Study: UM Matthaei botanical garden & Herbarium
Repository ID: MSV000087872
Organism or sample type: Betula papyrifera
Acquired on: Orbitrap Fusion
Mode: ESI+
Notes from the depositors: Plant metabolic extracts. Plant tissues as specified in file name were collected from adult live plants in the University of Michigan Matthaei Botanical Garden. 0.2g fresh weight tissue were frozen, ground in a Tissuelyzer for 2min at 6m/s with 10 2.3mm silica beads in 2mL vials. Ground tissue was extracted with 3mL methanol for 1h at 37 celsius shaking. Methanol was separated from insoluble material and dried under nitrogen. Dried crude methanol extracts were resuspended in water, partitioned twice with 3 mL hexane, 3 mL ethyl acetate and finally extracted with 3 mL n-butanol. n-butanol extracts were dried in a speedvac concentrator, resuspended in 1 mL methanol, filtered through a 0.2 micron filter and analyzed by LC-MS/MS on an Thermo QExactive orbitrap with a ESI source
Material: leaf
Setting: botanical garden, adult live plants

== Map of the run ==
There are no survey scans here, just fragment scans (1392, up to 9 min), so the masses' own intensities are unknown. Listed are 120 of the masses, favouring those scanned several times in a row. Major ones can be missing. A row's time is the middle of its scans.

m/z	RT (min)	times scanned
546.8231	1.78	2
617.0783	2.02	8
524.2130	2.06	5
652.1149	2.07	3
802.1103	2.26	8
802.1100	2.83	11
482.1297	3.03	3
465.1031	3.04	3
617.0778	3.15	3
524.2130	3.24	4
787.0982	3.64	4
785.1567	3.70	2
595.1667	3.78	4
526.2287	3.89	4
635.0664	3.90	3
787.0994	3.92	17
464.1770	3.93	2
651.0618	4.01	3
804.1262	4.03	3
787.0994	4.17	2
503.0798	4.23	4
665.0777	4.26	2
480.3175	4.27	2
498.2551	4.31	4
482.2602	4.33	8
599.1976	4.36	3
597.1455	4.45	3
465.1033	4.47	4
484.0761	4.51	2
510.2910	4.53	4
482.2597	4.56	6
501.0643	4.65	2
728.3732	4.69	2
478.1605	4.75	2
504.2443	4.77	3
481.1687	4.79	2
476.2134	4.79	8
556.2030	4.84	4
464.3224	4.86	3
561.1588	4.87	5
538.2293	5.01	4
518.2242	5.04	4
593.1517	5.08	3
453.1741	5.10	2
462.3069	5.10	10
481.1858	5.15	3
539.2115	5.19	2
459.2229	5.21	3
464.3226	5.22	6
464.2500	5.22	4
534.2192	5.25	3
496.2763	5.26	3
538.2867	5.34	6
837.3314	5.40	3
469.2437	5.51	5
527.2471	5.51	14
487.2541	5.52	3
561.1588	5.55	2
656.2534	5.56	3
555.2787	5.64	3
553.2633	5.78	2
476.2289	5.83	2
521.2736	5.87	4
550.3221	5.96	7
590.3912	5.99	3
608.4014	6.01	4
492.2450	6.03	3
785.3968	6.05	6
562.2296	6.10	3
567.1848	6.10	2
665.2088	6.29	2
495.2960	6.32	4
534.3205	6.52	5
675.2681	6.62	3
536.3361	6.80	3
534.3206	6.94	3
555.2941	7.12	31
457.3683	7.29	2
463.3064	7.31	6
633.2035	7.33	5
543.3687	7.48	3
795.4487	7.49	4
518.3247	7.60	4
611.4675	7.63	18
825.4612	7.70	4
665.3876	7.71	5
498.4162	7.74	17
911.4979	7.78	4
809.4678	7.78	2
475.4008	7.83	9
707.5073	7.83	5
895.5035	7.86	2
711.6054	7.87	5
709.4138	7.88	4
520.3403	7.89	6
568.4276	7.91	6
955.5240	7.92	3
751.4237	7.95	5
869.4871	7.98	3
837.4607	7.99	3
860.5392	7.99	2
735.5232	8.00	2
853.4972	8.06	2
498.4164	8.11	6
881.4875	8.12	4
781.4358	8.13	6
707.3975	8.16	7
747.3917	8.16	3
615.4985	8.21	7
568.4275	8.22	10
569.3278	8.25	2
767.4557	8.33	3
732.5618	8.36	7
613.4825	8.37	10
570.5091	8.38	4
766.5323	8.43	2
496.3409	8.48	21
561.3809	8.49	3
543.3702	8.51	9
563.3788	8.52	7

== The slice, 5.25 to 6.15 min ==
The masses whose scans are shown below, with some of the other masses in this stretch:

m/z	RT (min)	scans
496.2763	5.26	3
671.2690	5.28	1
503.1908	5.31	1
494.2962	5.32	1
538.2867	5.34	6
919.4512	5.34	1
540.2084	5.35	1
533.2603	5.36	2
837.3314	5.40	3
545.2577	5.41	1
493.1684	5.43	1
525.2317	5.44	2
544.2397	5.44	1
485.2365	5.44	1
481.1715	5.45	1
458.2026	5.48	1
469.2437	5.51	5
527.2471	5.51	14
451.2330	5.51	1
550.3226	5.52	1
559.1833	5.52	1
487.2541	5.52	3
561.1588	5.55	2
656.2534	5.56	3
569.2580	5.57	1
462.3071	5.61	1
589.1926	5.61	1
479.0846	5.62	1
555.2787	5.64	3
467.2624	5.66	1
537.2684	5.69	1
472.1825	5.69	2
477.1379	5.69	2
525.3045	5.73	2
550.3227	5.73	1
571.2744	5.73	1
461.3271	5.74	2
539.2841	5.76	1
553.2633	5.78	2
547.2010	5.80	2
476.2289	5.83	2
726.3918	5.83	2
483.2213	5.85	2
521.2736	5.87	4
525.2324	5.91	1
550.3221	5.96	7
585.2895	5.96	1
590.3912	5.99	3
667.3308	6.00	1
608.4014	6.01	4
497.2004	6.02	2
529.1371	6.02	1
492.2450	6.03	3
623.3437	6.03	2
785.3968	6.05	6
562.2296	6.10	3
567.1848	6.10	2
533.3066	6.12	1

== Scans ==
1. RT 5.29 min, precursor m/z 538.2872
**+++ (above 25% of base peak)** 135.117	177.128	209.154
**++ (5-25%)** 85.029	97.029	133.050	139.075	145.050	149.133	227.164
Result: Likely formula C24H40O12 ([M+NH4]+, ion C24H44NO12+).
Assigned peaks: 85.029 = C4H5O2+; 97.029 = C5H5O2+; 133.050 = C5H9O4+; 135.117 = C10H15+; 139.075 = C8H11O2+; 145.050 = C6H9O4+; 149.133 = C11H17+; 177.128 = C12H17O+; 209.154 = C13H21O2+; 227.164 = C13H23O3+

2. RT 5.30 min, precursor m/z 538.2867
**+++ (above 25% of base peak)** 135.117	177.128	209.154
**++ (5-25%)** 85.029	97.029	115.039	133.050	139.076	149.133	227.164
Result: Likely formula C24H40O12 ([M+NH4]+, ion C24H44NO12+).
Assigned peaks: 85.029 = C4H5O2+; 97.029 = C5H5O2+; 115.039 = C5H7O3+; 133.050 = C5H9O4+; 135.117 = C10H15+; 139.076 = C8H11O2+; 149.133 = C11H17+; 177.128 = C12H17O+; 209.154 = C13H21O2+; 227.164 = C13H23O3+

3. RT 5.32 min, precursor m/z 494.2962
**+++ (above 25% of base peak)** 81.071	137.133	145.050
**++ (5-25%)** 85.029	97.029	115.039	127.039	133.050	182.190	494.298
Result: Ion formula C23H44NO10+; adduct and structure open.
Assigned peaks: 81.071 = C6H9+; 85.029 = C4H5O2+; 97.029 = C5H5O2+; 115.039 = C5H7O3+; 127.039 = C6H7O3+; 133.050 = C5H9O4+; 137.133 = C10H17+; 145.050 = C6H9O4+; 182.190 = C12H24N+; 494.298 = precursor

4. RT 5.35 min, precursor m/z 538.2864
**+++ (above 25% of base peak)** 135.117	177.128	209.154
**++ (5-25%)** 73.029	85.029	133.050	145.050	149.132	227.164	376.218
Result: Likely formula C24H40O12 ([M+NH4]+, ion C24H44NO12+).
Assigned peaks: 73.029 = C3H5O2+; 85.029 = C4H5O2+; 133.050 = C5H9O4+; 135.117 = C10H15+; 145.050 = C6H9O4+; 149.132 = C11H17+; 177.128 = C12H17O+; 209.154 = C13H21O2+; 227.164 = C13H23O3+

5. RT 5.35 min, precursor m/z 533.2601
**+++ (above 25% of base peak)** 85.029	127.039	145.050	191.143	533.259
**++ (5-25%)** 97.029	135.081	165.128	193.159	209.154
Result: Ion formula C25H41O12+; adduct and structure open.
Assigned peaks: 85.029 = C4H5O2+; 97.029 = C5H5O2+; 127.039 = C6H7O3+; 135.081 = C9H11O+; 145.050 = C6H9O4+; 165.128 = C11H17O+; 191.143 = C13H19O+; 193.159 = C13H21O+; 209.154 = C13H21O2+; 533.259 = precursor

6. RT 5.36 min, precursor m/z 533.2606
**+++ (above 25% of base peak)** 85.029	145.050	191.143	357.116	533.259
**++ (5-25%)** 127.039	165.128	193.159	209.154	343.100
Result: Ion formula C25H41O12+; adduct and structure open.
Assigned peaks: 85.029 = C4H5O2+; 127.039 = C6H7O3+; 145.050 = C6H9O4+; 165.128 = C11H17O+; 191.143 = C13H19O+; 193.159 = C13H21O+; 209.154 = C13H21O2+; 533.259 = precursor

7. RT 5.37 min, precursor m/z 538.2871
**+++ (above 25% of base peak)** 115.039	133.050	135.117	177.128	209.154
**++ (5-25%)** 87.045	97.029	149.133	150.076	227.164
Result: Likely formula C24H40O12 ([M+NH4]+, ion C24H44NO12+).
Assigned peaks: 87.045 = C4H7O2+; 97.029 = C5H5O2+; 115.039 = C5H7O3+; 133.050 = C5H9O4+; 135.117 = C10H15+; 149.133 = C11H17+; 150.076 = C5H12NO4+; 177.128 = C12H17O+; 209.154 = C13H21O2+; 227.164 = C13H23O3+

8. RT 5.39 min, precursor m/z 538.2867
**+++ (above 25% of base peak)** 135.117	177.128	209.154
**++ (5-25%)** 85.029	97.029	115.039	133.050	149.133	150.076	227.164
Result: Likely formula C24H40O12 ([M+NH4]+, ion C24H44NO12+).
Assigned peaks: 85.029 = C4H5O2+; 97.029 = C5H5O2+; 115.039 = C5H7O3+; 133.050 = C5H9O4+; 135.117 = C10H15+; 149.133 = C11H17+; 150.076 = C5H12NO4+; 177.128 = C12H17O+; 209.154 = C13H21O2+; 227.164 = C13H23O3+

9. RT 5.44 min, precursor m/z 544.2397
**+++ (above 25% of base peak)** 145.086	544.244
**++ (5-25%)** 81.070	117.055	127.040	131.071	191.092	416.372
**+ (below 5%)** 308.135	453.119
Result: Likely formula C25H34O12 ([M+NH4]+, ion C25H38NO12+). A better scan would help confirm this.
Assigned peaks: 81.070 = C6H9+; 117.055 = C5H9O3+; 127.040 = C6H7O3+; 131.071 = C6H11O3+; 145.086 = C7H13O3+; 191.092 = C8H15O5+; 308.135 = C12H22NO8+; 544.244 = precursor

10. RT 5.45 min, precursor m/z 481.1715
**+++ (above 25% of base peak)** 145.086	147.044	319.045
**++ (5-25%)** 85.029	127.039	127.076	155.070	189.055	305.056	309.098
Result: Likely formula C23H28O11 ([M+H]+, ion C23H29O11+). A better scan would help confirm this.
Assigned peaks: 85.029 = C4H5O2+; 127.039 = C6H7O3+; 127.076 = C7H11O2+; 145.086 = C7H13O3+; 147.044 = C9H7O2+; 155.070 = C8H11O3+; 189.055 = C11H9O3+; 309.098 = C15H17O7+ loss of C8H12O4; 319.045 = C15H11O8+ loss of C8H18O3

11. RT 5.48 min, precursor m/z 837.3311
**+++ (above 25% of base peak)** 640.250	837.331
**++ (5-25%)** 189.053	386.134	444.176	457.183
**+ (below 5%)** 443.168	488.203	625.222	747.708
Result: Tentative composition C39H58KO17+. Another ion of the same compound would help confirm this.
Assigned peaks: 189.053 = C6H14KO4+; 457.183 = C32H25O3+; 640.250 = C29H45KO13+•; 837.331 = precursor

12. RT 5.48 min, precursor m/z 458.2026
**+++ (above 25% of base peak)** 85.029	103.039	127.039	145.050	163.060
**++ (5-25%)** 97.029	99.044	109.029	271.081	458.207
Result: Likely formula C21H28O10 ([M+NH4]+, ion C21H32NO10+).
Ranked candidates for C21H28O10 [M+NH4]+: C=CCc1ccc(OC2OC(COC(=O)CC(C)(O)CC(=O)O)C(O)C(O)C2O)cc1 (in silico) 0.11; Longumoside B, CC(CC(=O)O)(CC(=O)O)OCC1OC(OCC=Cc2ccccc2)C(O)C(O)C1O 0.05; something else 0.84
Assigned peaks: 85.029 = C4H5O2+; 97.029 = C5H5O2+; 99.044 = C5H7O2+; 103.039 = C4H7O3+; 109.029 = C6H5O2+; 127.039 = C6H7O3+; 145.050 = C6H9O4+; 163.060 = C6H11O5+; 458.207 = precursor

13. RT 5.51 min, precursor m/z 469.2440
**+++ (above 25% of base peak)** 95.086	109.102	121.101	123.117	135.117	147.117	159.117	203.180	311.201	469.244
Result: Tentative composition C24H37O9+.
Assigned peaks: 95.086 = C7H11+; 109.102 = C8H13+; 121.101 = C9H13+; 123.117 = C9H15+; 135.117 = C10H15+; 147.117 = C11H15+; 159.117 = C12H15+; 203.180 = C15H23+; 311.201 = C21H27O2+; 469.244 = precursor

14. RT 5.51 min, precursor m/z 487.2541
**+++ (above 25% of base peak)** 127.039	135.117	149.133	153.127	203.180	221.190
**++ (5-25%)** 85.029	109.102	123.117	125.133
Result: Ion formula C24H39O10+; adduct and structure open.
Assigned peaks: 85.029 = C4H5O2+; 109.102 = C8H13+; 123.117 = C9H15+; 125.133 = C9H17+; 127.039 = C6H7O3+; 135.117 = C10H15+; 149.133 = C11H17+; 153.127 = C10H17O+; 203.180 = C15H23+; 221.190 = C15H25O+

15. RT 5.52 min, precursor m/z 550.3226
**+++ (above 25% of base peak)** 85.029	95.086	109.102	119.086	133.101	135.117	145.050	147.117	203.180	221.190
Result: Likely formula C26H44O11 ([M+NH4]+, ion C26H48NO11+).
Assigned peaks: 85.029 = C4H5O2+; 95.086 = C7H11+; 109.102 = C8H13+; 119.086 = C9H11+; 133.101 = C10H13+; 135.117 = C10H15+; 145.050 = C6H9O4+; 147.117 = C11H15+; 203.180 = C15H23+; 221.190 = C15H25O+

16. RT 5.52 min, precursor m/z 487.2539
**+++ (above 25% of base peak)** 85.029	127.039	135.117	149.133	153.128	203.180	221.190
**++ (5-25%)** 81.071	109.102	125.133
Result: Ion formula C24H39O10+; adduct and structure open.
Assigned peaks: 81.071 = C6H9+; 85.029 = C4H5O2+; 109.102 = C8H13+; 125.133 = C9H17+; 127.039 = C6H7O3+; 135.117 = C10H15+; 149.133 = C11H17+; 153.128 = C10H17O+; 203.180 = C15H23+; 221.190 = C15H25O+

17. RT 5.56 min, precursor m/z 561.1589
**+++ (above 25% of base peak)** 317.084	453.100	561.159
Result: Likely formula C25H30O13 ([M+Na]+, ion C25H30NaO13+).
Assigned peaks: 317.084 = C11H18NaO9+; 453.100 = C18H22NaO12+ loss of C7H8O; 561.159 = precursor

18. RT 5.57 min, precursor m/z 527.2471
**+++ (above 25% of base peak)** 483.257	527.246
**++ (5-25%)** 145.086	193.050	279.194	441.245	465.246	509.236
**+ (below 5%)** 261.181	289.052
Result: Ion formula C24H40NaO11+; adduct and structure open.
Assigned peaks: 145.086 = C7H13O3+; 193.050 = C10H9O4+; 279.194 = C15H28NaO3+; 483.257 = C23H40NaO9+ loss of CO2; 527.246 = precursor

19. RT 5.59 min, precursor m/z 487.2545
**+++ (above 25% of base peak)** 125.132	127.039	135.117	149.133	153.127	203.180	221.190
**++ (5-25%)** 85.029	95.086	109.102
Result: Ion formula C24H39O10+; adduct and structure open.
Assigned peaks: 85.029 = C4H5O2+; 95.086 = C7H11+; 109.102 = C8H13+; 125.132 = C9H17+; 127.039 = C6H7O3+; 135.117 = C10H15+; 149.133 = C11H17+; 153.127 = C10H17O+; 203.180 = C15H23+; 221.190 = C15H25O+

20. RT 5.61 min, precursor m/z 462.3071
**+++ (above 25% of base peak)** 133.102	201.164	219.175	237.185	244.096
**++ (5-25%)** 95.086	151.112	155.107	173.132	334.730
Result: Likely formula C23H40O8 ([M+NH4]+, ion C23H44NO8+). A better scan would help confirm this.
Assigned peaks: 95.086 = C7H11+; 133.102 = C10H13+; 151.112 = C10H15O+; 155.107 = C9H15O2+; 173.132 = C13H17+; 201.164 = C15H21+; 219.175 = C15H23O+; 237.185 = C15H25O2+

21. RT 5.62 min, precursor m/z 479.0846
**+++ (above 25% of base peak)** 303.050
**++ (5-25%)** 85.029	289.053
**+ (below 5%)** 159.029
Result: [M+H]+ of C21H18O13; a weak lead is Quercetin-3-O-glucuronide, O=C(O)C1OC(Oc2c(-c3ccc(O)c(O)c3)oc3cc(O)cc(O)c3c2=O)C(O)C(O)C1O or something close to it. Class: Flavonoids.
Assigned peaks: 85.029 = C4H5O2+; 303.050 = C15H11O7+ loss of C6H8O6

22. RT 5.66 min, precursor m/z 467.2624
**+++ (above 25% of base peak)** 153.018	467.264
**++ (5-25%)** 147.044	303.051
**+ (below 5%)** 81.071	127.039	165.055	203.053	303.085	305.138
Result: Comes out with scan 20, and the two masses fit one molecule, C23H40O8, as [M+NH4]+ there and [M+Na]+ here. So this ion is probably C23H40NaO8+.
Assigned peaks: 81.071 = C6H9+; 127.039 = C6H7O3+; 147.044 = C9H7O2+; 153.018 = C7H5O4+; 165.055 = C9H9O3+; 203.053 = C6H12NaO6+; 305.138 = C15H22NaO5+ loss of C8H18O3; 467.264 = precursor

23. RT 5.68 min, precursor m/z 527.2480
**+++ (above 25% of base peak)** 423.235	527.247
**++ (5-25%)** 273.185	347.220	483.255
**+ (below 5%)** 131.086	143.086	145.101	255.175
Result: Tentative composition C24H40NaO11+. A better scan would help confirm this.

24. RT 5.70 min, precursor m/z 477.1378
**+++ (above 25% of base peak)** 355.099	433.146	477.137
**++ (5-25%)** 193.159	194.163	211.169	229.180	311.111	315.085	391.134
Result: Likely formula C21H26O11 ([M+Na]+, ion C21H26NaO11+).

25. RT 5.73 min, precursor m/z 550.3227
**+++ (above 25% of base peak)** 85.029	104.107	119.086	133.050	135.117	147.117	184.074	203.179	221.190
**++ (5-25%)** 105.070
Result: By mass alone: 147.117 C11H15+, 135.117 C10H15+, 133.050 C5H9O4+, 119.086 C9H11+, 105.070 C8H9+, 104.107 C5H14NO+, 85.029 C4H5O2+. Often a marker: 104.107 (choline); isomers are possible.

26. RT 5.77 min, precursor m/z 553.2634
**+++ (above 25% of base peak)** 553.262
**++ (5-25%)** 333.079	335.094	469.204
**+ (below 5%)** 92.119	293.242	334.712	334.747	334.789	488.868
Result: Tentative composition C26H42NaO11+. A better scan would help confirm this.

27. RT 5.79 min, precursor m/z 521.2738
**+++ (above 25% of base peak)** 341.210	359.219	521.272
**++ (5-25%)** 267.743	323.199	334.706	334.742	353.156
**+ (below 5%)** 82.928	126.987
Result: Tentative composition C26H42NaO9+. A better scan would help confirm this.
Assigned peaks: 323.199 = C20H28NaO2+ loss of C6H14O7; 341.210 = C20H30NaO3+ loss of C6H12O6; 359.219 = C20H32NaO4+ loss of C6H10O5; 521.272 = precursor

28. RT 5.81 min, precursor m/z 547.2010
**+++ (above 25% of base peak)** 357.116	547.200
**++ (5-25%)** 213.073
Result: Tentative composition C24H35O14+. Another ion of the same compound would help confirm this.

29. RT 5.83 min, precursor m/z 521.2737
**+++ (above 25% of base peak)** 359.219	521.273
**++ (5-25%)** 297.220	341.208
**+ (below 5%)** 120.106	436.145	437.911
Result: Tentative composition C26H42NaO9+. A better scan would help confirm this.
Assigned peaks: 297.220 = C19H30NaO+; 359.219 = C20H32NaO4+ loss of C6H10O5; 521.273 = precursor

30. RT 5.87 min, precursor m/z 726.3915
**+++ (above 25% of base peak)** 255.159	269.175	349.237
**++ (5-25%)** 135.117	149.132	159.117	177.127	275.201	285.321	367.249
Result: Likely formula C33H56O16 ([M+NH4]+, ion C33H60NO16+). A better scan would help confirm this.
Assigned peaks: 135.117 = C10H15+; 149.132 = C11H17+; 159.117 = C12H15+; 177.127 = C12H17O+; 269.175 = C15H25O4+; 275.201 = C18H27O2+; 367.249 = C21H35O5+

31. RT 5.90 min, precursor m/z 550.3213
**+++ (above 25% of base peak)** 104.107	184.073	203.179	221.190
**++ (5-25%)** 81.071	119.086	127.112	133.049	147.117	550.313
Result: By mass alone: 147.117 C11H15+, 127.112 C8H15O+, 119.086 C9H11+, 104.107 C5H14NO+, 81.071 C6H9+. Often a marker: 104.107 (choline); isomers are possible.

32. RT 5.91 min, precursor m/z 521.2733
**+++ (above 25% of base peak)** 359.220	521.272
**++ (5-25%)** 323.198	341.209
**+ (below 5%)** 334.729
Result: Tentative composition C26H42NaO9+. A better scan would help confirm this.
Assigned peaks: 341.209 = C20H30NaO3+ loss of C6H12O6; 359.220 = C20H32NaO4+ loss of C6H10O5; 521.272 = precursor

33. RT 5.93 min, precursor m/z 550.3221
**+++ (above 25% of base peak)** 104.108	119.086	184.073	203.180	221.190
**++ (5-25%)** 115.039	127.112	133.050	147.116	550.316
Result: By mass alone: 133.050 C5H9O4+, 127.112 C8H15O+, 119.086 C9H11+, 115.039 C5H7O3+, 104.108 C5H14NO+. Often a marker: 104.108 (choline); isomers are possible.

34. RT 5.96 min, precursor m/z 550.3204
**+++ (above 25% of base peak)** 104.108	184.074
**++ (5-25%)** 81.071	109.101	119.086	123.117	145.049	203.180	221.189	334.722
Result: By mass alone: 123.117 C9H15+, 119.086 C9H11+, 109.101 C8H13+, 104.108 C5H14NO+, 81.071 C6H9+. Often a marker: 104.108 (choline); isomers are possible.

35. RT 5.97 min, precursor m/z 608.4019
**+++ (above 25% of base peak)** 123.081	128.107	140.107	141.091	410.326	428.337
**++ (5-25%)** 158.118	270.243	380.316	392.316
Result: By mass alone: 158.118 C8H16NO2+, 141.091 C8H13O2+, 140.107 C8H14NO+, 128.107 C7H14NO+, 123.081 C8H11O+.

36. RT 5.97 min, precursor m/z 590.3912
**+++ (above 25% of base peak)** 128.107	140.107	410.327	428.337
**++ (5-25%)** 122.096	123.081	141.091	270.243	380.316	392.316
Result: Formula candidates: C30H56NO10+ 0.58. Under C30H56NO10+: assigned ions: 428.337 C24H46NO5+, 410.327 C24H44NO4+, 380.316 C23H42NO3+, 270.243 C16H32NO2+, 141.091 C8H13O2+, 123.081 C8H11O+.

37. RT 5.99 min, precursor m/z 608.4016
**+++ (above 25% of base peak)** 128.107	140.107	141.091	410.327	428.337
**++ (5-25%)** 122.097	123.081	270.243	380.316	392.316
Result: By mass alone: 141.091 C8H13O2+, 140.107 C8H14NO+, 128.107 C7H14NO+, 123.081 C8H11O+, 122.097 C8H12N+.

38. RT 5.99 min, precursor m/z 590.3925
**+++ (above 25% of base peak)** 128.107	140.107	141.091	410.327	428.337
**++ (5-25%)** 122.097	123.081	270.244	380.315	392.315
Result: By mass alone: 141.091 C8H13O2+, 140.107 C8H14NO+, 128.107 C7H14NO+, 123.081 C8H11O+, 122.097 C8H12N+.

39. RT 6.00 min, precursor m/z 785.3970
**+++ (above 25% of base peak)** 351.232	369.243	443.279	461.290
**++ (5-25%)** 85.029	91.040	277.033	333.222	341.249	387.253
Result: Tentative composition C39H61O16+.
Assigned peaks: 85.029 = C4H5O2+; 91.040 = C3H7O3+; 333.222 = C24H29O+; 341.249 = C23H33O2+; 351.232 = C24H31O2+; 369.243 = C24H33O3+; 387.253 = C24H35O4+; 443.279 = C27H39O5+

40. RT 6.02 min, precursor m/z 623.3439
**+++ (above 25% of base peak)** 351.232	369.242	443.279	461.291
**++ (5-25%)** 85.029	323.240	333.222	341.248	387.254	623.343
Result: Ion formula C33H51O11+; adduct and structure open.

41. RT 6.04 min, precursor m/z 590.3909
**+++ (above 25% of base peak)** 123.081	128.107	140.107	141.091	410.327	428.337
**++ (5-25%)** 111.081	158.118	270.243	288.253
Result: Mass differences fit C6H12O6 to 410.327. By mass alone: 158.118 C8H16NO2+, 141.091 C8H13O2+, 140.107 C8H14NO+, 128.107 C7H14NO+, 123.081 C8H11O+, 111.081 C7H11O+.

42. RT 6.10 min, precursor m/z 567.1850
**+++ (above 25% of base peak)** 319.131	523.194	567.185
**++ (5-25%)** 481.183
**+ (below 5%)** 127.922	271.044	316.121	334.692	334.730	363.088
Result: Likely formula C28H32O11 ([M+Na]+, ion C28H32NaO11+).
Assigned peaks: 271.044 = C9H12NaO8+; 319.131 = C19H20NaO3+; 523.194 = C27H32NaO9+ loss of CO2; 567.185 = precursor

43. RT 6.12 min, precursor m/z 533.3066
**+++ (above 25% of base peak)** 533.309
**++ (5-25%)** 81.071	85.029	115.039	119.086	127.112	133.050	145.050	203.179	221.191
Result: By mass alone: 145.050 C6H9O4+, 133.050 C5H9O4+, 127.112 C8H15O+, 119.086 C9H11+, 115.039 C5H7O3+, 85.029 C4H5O2+, 81.071 C6H9+.

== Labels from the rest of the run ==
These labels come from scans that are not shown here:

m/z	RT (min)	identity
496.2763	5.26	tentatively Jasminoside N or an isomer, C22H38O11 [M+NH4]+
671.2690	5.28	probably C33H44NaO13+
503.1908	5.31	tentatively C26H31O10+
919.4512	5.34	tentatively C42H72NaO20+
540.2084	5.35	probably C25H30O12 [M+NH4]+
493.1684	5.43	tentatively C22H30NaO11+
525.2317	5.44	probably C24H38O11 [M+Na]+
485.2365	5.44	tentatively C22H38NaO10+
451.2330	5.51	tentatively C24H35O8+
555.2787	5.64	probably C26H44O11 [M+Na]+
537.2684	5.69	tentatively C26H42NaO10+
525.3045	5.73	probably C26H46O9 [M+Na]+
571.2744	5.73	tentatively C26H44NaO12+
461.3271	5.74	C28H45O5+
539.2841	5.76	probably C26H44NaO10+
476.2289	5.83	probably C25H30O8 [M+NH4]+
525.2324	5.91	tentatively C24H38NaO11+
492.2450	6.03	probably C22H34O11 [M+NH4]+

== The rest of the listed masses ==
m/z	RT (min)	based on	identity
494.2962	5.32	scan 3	C23H44NO10+
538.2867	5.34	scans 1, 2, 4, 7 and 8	probably C24H40O12 [M+NH4]+
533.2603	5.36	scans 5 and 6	C25H41O12+
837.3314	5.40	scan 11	tentatively C39H58KO17+
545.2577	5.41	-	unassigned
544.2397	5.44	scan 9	probably C25H34O12 [M+NH4]+
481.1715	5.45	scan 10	probably C23H28O11 [M+H]+
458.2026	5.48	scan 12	probably C21H28O10 [M+NH4]+
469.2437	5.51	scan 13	tentatively C24H37O9+
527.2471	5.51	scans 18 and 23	C24H40NaO11+
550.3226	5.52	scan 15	probably C26H44O11 [M+NH4]+
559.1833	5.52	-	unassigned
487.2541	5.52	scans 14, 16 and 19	C24H39O10+
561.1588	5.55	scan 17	probably C25H30O13 [M+Na]+
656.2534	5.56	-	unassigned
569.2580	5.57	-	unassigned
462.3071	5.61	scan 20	probably C23H40O8 [M+NH4]+
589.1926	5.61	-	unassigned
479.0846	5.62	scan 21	tentatively Quercetin-3-O-glucuronide or an isomer, C21H18O13 [M+H]+
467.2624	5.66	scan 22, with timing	probably [M+Na]+ of the molecule that gives 462.3071 (C23H40O8)
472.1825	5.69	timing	probably [M+NH4]+ of the molecule that gives 477.1379 (C21H26O11)
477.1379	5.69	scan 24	probably C21H26O11 [M+Na]+
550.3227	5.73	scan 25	unassigned
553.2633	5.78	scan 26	tentatively C26H42NaO11+
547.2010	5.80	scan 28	tentatively C24H35O14+
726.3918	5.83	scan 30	probably C33H56O16 [M+NH4]+
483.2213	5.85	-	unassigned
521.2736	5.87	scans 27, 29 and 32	tentatively C26H42NaO9+
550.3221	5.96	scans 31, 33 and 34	unassigned
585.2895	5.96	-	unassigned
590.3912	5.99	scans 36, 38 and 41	unassigned
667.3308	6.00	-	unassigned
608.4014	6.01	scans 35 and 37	unassigned
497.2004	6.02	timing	probably [M+Na]+ of the molecule that gives 492.2450 (C22H34O11)
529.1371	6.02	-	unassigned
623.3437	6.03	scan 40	probably C33H51O11+
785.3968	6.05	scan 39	tentatively C39H61O16+
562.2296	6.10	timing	probably [M+NH4]+ of the molecule that gives 567.1848 (C28H32O11)
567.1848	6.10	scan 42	probably C28H32O11 [M+Na]+
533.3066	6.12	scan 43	unassigned

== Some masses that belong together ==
- At 5.61 min, 2 masses probably come from one molecule, C23H40O8: 462.3071 [M+NH4]+ and 467.2624 [M+Na]+.
- At 5.69 min, 2 masses probably come from one molecule, C21H26O11: 477.1379 [M+Na]+ and 472.1825 [M+NH4]+.
- At 6.03 min, 2 masses probably come from one molecule, C22H34O11: 492.2450 [M+NH4]+ and 497.2004 [M+Na]+.
- At 6.10 min, 2 masses probably come from one molecule, C28H32O11: 567.1848 [M+Na]+ and 562.2296 [M+NH4]+.